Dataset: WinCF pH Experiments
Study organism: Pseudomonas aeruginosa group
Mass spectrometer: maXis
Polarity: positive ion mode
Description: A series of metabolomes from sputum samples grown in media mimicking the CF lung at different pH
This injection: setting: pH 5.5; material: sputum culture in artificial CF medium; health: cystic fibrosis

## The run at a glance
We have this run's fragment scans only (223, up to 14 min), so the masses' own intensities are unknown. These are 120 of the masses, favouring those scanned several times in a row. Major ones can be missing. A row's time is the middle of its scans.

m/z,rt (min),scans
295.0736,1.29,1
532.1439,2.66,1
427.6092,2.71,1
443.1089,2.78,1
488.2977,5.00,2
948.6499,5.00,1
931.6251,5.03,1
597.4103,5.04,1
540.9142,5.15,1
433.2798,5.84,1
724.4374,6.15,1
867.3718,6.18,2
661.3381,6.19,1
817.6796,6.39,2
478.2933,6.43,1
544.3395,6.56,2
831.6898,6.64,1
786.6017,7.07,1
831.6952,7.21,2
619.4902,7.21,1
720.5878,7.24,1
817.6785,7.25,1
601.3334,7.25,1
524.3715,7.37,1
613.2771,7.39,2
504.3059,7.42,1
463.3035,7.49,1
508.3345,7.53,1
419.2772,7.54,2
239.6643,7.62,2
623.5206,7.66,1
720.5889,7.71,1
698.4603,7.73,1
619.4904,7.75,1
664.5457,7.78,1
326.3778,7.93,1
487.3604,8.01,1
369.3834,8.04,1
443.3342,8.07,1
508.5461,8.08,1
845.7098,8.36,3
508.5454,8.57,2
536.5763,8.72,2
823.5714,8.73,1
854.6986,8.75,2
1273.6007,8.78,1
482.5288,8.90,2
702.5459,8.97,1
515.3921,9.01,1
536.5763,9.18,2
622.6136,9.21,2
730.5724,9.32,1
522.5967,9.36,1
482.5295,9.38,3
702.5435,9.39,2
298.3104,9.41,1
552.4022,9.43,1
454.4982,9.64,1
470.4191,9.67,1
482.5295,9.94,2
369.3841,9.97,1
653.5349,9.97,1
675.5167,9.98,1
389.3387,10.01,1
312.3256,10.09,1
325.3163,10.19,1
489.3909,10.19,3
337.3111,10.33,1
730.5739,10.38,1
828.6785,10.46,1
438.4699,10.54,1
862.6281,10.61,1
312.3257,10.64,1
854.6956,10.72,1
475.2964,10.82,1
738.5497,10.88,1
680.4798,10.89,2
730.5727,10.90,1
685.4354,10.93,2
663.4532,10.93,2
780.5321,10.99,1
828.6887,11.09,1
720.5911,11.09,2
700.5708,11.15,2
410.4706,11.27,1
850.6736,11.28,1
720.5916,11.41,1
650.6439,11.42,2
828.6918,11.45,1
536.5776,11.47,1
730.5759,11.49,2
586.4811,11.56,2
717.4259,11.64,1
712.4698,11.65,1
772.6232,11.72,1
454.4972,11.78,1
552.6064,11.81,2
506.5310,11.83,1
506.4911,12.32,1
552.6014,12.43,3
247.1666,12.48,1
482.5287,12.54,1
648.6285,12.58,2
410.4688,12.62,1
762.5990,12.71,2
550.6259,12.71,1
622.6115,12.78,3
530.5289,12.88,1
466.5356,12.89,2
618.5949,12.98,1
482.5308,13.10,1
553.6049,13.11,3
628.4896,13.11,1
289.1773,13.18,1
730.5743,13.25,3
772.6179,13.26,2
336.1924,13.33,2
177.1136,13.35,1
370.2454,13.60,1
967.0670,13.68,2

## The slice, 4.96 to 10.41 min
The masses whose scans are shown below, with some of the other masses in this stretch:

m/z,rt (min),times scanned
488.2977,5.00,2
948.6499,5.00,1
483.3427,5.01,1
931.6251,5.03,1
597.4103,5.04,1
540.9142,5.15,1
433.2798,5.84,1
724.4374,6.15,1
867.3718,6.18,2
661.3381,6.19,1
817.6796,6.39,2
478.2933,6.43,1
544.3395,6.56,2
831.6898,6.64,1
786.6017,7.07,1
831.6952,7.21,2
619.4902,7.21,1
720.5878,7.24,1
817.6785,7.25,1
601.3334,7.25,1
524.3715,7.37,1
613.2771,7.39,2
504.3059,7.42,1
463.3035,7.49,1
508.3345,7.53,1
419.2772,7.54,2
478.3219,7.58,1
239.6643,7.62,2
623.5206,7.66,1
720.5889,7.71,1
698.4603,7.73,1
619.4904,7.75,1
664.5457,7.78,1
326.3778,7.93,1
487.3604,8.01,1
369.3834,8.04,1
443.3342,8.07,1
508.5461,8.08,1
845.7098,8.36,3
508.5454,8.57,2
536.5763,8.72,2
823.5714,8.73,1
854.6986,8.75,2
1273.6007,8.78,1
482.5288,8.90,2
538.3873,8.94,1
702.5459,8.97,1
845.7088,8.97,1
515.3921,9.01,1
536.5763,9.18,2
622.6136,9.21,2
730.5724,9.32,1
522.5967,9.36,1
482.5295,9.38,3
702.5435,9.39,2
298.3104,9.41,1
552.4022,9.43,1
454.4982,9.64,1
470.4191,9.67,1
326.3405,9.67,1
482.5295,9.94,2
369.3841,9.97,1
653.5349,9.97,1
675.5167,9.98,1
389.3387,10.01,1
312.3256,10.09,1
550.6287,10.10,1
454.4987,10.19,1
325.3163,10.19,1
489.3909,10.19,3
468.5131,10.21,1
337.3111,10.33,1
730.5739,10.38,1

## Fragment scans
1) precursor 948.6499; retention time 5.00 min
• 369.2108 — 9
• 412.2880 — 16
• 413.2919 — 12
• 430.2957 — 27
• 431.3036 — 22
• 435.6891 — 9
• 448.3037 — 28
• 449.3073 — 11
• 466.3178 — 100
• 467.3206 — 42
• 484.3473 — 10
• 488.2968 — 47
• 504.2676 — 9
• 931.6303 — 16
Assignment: Composition C52H90N3O12+; not identified further. Another ion of the same compound would help confirm this.
Assigned peaks:
- 931.6303: C52H87N2O12+ (NH3 lost)
- 484.3473: C23H50NO9+
- 466.3178: C26H44NO6+
- 431.3036: C29H39N2O+
- 430.2957: C26H40NO4+
- 412.2880: C19H42NO8+
- 369.2108: C16H33O9+

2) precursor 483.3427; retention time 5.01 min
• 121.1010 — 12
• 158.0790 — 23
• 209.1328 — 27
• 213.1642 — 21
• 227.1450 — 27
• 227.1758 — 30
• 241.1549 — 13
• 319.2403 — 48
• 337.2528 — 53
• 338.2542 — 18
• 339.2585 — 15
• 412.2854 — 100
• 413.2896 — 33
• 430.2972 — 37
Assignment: [M+NH4]+ of C26H43NO6; best candidate, uncertain: glycocholic acid, CC(CCC(=O)NCC(=O)O)C1CCC2C3C(O)CC4CC(O)CCC4(C)C3CC(O)C12C.
Ranked candidates for C26H43NO6 [M+NH4]+:
- glycocholic acid, CC(CCC(=O)NCC(=O)O)C1CCC2C3C(O)CC4CC(O)CCC4(C)C3CC(O)C12C: 67%
- glycohyocholic acid, CC(CCC(=O)NCC(=O)O)C1CCC2C3C(O)C(O)C4CC(O)CCC4(C)C3CCC12C: 6%
- CC(CCC(=O)NCC(=O)O)C1CCC2C3(O)CCC4CC(O)CCC4(C)C3CC(O)C12C: 3%
- something else: 24%
Assigned peaks:
- 430.2972: C26H40NO4+ (2 H2O + NH3 lost)
- 412.2854: C26H38NO3+
- 337.2528: C24H33O+
- 319.2403: C24H31+
- 241.1549: C12H21N2O3+
- 227.1758: C12H23N2O2+
- 213.1642: C16H21+
- 209.1328: C16H17+
- 121.1010: C9H13+

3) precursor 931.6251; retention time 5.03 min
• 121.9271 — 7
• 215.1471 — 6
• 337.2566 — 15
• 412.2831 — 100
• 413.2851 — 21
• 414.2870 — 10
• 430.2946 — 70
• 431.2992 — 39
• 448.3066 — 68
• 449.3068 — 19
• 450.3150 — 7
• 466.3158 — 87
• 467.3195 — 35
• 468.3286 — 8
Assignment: Comes out with scan 2, and the two masses fit one molecule, C26H43NO6, as [M+NH4]+ there and [2M+H]+ here. That would make the ion C52H87N2O12+.
Assigned peaks:
- 466.3158: C26H44NO6+
- 450.3150: C33H40N+
- 448.3066: C26H42NO5+
- 431.2992: C23H43O7+
- 430.2946: C26H40NO4+
- 412.2831: C26H38NO3+
- 337.2566: C17H37O6+

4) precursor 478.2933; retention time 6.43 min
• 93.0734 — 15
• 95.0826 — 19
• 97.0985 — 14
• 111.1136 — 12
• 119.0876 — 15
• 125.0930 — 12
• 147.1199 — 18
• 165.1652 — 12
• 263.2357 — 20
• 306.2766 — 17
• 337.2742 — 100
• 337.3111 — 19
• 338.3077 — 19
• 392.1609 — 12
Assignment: Fragments are those of a lysophosphatidylethanolamine. Mass fits LPE 18:2, C23H44NO7P, as [M+H]+.
Assigned peaks:
- 337.3111: C22H41O2+
- 337.2742: C21H37O3+
- 263.2357: C18H31O+

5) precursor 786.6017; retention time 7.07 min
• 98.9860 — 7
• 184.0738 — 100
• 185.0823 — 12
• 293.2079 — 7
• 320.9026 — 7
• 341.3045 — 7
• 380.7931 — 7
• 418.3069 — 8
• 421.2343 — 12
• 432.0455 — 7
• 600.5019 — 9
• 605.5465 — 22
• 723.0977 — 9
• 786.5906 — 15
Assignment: Lipid: PC 36:2 (C44H84NO8P, [M+H]+).
Assigned peaks:
- 786.5906: precursor
- 605.5465: C39H73O4+
- 418.3069: C22H45NO4P+
- 341.3045: C21H41O3+
- 185.0823: C12H11NO+•
- 184.0738: C5H15NO4P+

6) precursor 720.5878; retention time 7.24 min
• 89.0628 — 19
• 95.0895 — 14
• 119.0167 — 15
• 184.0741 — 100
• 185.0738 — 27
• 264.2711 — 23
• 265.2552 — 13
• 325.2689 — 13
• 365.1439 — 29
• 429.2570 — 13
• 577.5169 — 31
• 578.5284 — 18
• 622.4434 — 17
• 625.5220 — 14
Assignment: [M+H]+ of PC O-32:0, C40H82NO7P (rule-based lipid annotation).
Assigned peaks:
- 578.5284: C33H73NO4P+
- 577.5169: C37H69O4+
- 184.0741: C5H15NO4P+

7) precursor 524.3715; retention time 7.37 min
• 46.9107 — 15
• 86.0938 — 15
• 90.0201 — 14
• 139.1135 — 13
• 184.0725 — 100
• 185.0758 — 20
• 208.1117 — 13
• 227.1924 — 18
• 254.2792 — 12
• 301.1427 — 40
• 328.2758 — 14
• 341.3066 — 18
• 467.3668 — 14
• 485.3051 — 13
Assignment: Composition C26H55NO7P+; not identified further.
Assigned peaks:
- 301.1427: C11H26O7P+
- 208.1117: C15H14N+
- 184.0725: C5H15NO4P+

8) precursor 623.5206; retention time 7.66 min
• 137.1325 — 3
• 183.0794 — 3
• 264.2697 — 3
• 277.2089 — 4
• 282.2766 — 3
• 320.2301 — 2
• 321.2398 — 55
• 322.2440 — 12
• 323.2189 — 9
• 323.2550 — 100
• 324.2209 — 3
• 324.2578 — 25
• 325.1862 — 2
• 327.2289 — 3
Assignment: Composition C36H72NaO6+; not identified further.
Assigned peaks:
- 323.2550: C18H36NaO3+
- 323.2189: C17H32NaO4+
- 321.2398: C18H34NaO3+

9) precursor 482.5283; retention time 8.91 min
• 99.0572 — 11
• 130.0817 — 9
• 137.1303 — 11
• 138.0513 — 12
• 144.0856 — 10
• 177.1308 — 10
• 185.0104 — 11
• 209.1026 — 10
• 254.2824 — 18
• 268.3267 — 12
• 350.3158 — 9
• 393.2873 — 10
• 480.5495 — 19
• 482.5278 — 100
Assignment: Composition C32H68NO+; not identified further. A better scan would help confirm this.

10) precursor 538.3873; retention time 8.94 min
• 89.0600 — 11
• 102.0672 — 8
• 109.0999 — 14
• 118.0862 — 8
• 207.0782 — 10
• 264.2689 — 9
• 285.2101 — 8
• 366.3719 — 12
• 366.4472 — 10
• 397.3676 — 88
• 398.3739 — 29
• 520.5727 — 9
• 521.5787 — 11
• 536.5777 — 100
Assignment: Ion formula probably C27H57NO7P+.

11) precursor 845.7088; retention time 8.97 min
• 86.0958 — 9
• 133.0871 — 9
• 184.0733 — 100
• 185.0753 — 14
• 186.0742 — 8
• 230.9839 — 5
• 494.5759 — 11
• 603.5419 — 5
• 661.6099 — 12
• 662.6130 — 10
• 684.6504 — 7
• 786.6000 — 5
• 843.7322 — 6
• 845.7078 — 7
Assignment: Ion C48H98N2O7P+, likely [M+NH4]+ of C48H94NO7P; structure open.
Assigned peaks:
- 845.7078: precursor
- 184.0733: C5H15NO4P+
- 86.0958: C5H12N+

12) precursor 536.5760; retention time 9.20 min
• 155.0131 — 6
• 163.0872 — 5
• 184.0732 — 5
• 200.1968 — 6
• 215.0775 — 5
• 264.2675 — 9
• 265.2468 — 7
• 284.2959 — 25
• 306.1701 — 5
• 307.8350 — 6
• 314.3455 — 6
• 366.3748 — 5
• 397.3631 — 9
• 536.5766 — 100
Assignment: Ion formula probably C36H74NO+.

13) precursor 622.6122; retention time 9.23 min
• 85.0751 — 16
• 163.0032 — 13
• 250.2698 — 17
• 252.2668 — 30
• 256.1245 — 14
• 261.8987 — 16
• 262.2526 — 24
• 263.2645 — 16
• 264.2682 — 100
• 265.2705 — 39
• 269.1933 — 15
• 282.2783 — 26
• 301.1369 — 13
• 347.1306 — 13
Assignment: Cer 18:1;O2/22:0, C40H79NO3, [M+H]+; ceramide by its class-specific fragments. Double-bond positions are not determined.
Assigned peaks:
- 282.2783: C18H36NO+
- 264.2682: C18H34N+
- 262.2526: C18H32N+
- 252.2668: C17H34N+

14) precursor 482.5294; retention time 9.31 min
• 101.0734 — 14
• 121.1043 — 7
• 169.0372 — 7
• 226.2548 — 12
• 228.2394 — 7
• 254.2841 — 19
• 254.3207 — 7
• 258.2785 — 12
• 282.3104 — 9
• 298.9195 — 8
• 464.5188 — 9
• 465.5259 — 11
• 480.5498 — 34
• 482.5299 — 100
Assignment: Composition C32H68NO+; not identified further. A better scan would help confirm this.

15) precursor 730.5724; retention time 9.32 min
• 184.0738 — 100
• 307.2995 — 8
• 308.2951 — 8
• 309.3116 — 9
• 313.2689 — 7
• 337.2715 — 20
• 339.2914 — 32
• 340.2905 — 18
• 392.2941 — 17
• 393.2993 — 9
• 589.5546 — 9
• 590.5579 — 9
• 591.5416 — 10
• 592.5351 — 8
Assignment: Ion formula probably C41H81NO7P+.
Assigned peaks:
- 589.5546: C39H73O3+
- 393.2993: C24H41O4+
- 339.2914: C24H37N+•
- 337.2715: C21H37O3+
- 308.2951: C20H38NO+
- 307.2995: C21H39O+
- 184.0738: C5H15NO4P+

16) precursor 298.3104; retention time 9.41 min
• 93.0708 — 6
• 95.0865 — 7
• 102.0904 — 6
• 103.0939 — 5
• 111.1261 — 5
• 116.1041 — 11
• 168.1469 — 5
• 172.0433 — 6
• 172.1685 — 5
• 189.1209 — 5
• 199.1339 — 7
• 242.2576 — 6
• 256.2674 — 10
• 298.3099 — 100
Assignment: Ion formula probably C19H40NO+.

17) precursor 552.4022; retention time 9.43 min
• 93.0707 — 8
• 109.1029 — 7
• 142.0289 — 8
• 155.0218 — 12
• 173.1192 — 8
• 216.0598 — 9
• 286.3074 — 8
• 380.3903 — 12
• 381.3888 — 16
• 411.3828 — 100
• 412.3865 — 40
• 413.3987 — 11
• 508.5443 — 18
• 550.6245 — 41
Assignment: Fragments are those of a lysophosphatidylethanolamine. Mass fits LPE 23:0, C28H58NO7P, as [M+H]+. Branching and the place of the chain on the backbone are not determined.
Assigned peaks:
- 413.3987: C26H53O3+
- 411.3828: C26H51O3+
- 380.3903: C25H50NO+
- 155.0218: C6H5NO4+•
- 93.0707: C7H9+

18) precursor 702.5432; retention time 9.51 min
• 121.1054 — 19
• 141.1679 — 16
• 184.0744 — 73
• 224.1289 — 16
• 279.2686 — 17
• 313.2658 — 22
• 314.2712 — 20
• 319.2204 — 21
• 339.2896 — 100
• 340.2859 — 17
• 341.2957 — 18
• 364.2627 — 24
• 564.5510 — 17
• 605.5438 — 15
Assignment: Ion formula probably C39H77NO7P+.
Assigned peaks:
- 340.2859: C20H38NO3+
- 339.2896: C21H39O3+
- 279.2686: C19H35O+
- 224.1289: C12H18NO3+

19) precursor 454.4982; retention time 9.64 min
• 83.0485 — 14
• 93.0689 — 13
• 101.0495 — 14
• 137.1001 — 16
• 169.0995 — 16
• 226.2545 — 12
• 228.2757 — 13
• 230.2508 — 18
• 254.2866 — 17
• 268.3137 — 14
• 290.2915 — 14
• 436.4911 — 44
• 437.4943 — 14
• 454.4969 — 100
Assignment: Ion formula probably C30H64NO+.

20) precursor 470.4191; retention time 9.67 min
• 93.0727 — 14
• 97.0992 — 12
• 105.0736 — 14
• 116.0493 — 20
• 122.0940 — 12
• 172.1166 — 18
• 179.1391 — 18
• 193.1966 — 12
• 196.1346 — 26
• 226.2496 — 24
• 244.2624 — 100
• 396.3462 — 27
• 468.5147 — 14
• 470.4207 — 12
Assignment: Ion formula probably C28H56NO4+.

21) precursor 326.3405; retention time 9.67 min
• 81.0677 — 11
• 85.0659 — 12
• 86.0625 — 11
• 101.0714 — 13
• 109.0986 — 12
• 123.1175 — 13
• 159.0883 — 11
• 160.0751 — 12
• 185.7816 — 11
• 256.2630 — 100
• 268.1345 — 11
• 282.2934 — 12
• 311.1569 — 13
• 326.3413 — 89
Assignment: Composition C21H44NO+; not identified further. A better scan would help confirm this.

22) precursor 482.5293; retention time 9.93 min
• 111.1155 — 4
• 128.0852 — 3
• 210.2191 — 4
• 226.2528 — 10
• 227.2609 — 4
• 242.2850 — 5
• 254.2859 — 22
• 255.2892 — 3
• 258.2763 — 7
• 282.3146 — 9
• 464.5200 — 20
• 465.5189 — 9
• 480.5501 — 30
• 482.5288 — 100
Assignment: Composition C32H68NO+; not identified further. A better scan would help confirm this.

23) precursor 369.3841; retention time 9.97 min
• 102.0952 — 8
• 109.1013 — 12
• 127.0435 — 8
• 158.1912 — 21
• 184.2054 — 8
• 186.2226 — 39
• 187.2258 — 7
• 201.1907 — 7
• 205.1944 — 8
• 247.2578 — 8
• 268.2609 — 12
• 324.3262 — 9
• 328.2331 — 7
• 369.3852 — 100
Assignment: Ion formula probably C23H49N2O+.

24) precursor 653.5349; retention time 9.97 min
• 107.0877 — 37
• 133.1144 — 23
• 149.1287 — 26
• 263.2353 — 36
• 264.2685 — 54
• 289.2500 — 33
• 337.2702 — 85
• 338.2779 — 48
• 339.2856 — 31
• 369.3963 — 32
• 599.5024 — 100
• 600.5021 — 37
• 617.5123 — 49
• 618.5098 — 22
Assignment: Ion formula probably C39H73O7+. A better scan would help confirm this. Much of the strong signal is not assigned to this ion.

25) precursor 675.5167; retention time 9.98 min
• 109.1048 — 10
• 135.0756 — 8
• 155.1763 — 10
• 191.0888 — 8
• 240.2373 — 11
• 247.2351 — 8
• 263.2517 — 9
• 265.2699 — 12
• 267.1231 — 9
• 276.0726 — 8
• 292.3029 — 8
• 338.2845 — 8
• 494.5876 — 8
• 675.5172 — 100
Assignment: Ion formula probably C39H72NaO7+. Another ion of the same compound would help confirm this.

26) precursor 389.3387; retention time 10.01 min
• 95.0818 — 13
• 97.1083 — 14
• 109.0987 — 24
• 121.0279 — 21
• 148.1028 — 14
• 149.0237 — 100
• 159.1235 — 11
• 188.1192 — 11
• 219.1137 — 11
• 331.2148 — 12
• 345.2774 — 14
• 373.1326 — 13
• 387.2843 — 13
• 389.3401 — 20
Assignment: Ion formula probably C24H46NaO2+. Another ion of the same compound would help confirm this. Much of the strong signal is not assigned to this ion.

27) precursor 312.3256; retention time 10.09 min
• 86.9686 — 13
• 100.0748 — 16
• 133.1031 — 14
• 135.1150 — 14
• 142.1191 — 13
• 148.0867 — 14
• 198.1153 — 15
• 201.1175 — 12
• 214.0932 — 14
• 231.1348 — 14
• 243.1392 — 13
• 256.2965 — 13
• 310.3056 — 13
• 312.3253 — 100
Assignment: Ion formula probably C20H42NO+. A better scan would help confirm this. Much of the strong signal is not assigned to this ion.

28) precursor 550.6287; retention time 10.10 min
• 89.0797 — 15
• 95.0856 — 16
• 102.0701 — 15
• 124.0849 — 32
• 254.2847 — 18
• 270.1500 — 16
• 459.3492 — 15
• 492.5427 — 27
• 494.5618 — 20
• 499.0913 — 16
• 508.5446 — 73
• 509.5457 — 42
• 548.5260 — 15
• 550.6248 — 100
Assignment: Ion formula probably C38H80N+. Much of the strong signal is not assigned to this ion.

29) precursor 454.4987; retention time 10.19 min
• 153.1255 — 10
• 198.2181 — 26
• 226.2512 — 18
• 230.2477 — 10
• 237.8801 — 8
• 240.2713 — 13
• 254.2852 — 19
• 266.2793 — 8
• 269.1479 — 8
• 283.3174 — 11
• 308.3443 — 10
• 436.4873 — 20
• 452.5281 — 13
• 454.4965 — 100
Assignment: Ion formula probably C30H64NO+.

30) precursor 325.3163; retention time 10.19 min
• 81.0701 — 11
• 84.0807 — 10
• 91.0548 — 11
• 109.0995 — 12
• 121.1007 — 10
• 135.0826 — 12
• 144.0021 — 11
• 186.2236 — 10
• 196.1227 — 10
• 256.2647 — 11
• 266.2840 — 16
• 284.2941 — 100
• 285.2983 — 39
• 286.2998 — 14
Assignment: By mass alone: 121.1007 C9H13+, 91.0548 C7H7+, 84.0807 C5H10N+, 81.0701 C6H9+.

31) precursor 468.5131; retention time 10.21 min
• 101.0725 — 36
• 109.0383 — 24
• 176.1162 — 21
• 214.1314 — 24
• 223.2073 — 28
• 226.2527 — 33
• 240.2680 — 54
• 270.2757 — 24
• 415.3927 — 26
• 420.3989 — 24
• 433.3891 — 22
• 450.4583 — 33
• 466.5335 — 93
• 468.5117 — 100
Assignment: Ion formula probably C31H66NO+. A better scan would help confirm this. Much of the strong signal is not assigned to this ion.

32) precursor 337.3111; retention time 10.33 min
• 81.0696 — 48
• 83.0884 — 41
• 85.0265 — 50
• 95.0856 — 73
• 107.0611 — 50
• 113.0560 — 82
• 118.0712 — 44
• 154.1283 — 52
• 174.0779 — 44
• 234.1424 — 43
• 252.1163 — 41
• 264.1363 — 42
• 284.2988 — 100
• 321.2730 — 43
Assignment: Ion formula probably C22H41O2+. A better scan would help confirm this. Much of the strong signal is not assigned to this ion.

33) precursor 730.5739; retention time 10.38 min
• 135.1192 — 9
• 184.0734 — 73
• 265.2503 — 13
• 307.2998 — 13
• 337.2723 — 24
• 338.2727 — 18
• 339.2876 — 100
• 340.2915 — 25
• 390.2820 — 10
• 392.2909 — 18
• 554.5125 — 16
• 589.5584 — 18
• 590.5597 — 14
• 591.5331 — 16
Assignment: Composition C41H81NO7P+; not identified further.
Assigned peaks:
- 591.5331: C38H71O4+
- 590.5597: C35H77NO3P+
- 589.5584: C39H73O3+
- 554.5125: C34H68NO4+
- 392.2909: C20H43NO4P+
- 339.2876: C21H39O3+
- 337.2723: C21H37O3+
- 307.2998: C21H39O+
- 184.0734: C5H15NO4P+

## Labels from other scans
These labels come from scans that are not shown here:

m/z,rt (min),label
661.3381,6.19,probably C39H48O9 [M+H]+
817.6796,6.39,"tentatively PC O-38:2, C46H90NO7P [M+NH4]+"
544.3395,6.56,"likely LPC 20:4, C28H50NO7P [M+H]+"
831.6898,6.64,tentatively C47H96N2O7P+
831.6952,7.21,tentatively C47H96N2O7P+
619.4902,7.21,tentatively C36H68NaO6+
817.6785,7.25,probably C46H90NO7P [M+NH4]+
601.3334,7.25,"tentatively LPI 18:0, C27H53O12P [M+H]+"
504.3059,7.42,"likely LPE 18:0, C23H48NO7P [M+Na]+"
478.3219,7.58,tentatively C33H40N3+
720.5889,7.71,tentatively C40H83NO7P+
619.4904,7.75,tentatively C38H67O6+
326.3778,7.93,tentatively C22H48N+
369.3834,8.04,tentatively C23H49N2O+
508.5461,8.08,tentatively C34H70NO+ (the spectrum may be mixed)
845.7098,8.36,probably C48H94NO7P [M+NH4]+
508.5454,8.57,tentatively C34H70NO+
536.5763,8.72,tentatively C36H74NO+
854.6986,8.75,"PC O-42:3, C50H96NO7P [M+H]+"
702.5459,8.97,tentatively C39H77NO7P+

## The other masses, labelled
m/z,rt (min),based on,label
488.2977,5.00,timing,probably [M+Na]+ of the molecule that gives 483.3427 (tentatively glycocholic acid)
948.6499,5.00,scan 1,probably C52H90N3O12+
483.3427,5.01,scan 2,"tentatively glycocholic acid, C26H43NO6 [M+NH4]+"
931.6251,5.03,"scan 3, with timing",probably [2M+H]+ of the molecule that gives 483.3427 (tentatively glycocholic acid)
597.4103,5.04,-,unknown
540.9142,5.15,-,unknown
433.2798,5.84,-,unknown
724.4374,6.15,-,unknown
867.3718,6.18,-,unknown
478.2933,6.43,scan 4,"LPE 18:2, C23H44NO7P [M+H]+"
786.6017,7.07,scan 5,"PC 36:2, C44H84NO8P [M+H]+"
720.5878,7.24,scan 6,"PC O-32:0, C40H82NO7P [M+H]+"
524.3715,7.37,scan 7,C26H55NO7P+
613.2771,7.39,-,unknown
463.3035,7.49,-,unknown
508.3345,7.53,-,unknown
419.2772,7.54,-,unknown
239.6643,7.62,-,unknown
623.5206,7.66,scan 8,C36H72NaO6+
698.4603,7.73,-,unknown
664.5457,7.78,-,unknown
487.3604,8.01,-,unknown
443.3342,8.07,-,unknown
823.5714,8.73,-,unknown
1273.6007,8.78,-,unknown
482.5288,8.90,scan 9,probably C32H68NO+
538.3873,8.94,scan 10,tentatively C27H57NO7P+
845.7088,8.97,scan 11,probably C48H94NO7P [M+NH4]+
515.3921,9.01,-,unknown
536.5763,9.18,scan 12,tentatively C36H74NO+
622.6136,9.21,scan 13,"Cer 18:1;O2/22:0, C40H79NO3 [M+H]+"
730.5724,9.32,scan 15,tentatively C41H81NO7P+
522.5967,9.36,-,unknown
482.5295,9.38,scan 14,probably C32H68NO+
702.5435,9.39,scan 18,tentatively C39H77NO7P+
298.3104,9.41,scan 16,tentatively C19H40NO+
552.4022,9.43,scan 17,"LPE 23:0, C28H58NO7P [M+H]+"
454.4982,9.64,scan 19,tentatively C30H64NO+
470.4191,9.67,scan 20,tentatively C28H56NO4+
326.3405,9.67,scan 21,probably C21H44NO+
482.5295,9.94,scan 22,probably C32H68NO+
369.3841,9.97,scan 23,tentatively C23H49N2O+
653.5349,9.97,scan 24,tentatively C39H73O7+ (the spectrum may be mixed)
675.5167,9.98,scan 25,tentatively C39H72NaO7+
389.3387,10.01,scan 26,tentatively C24H46NaO2+ (the spectrum may be mixed)
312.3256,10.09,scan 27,tentatively C20H42NO+ (the spectrum may be mixed)
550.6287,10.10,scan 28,tentatively C38H80N+ (the spectrum may be mixed)
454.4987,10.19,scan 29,tentatively C30H64NO+
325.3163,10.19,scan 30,unknown
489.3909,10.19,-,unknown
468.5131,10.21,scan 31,tentatively C31H66NO+ (the spectrum may be mixed)
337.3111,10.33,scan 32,tentatively C22H41O2+ (the spectrum may be mixed)
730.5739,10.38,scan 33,C41H81NO7P+

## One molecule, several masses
- At 5.01 min, 3 masses probably come from one molecule, tentatively glycocholic acid (C26H43NO6): 483.3427 [M+NH4]+, 488.2977 [M+Na]+ and 931.6251 [2M+H]+.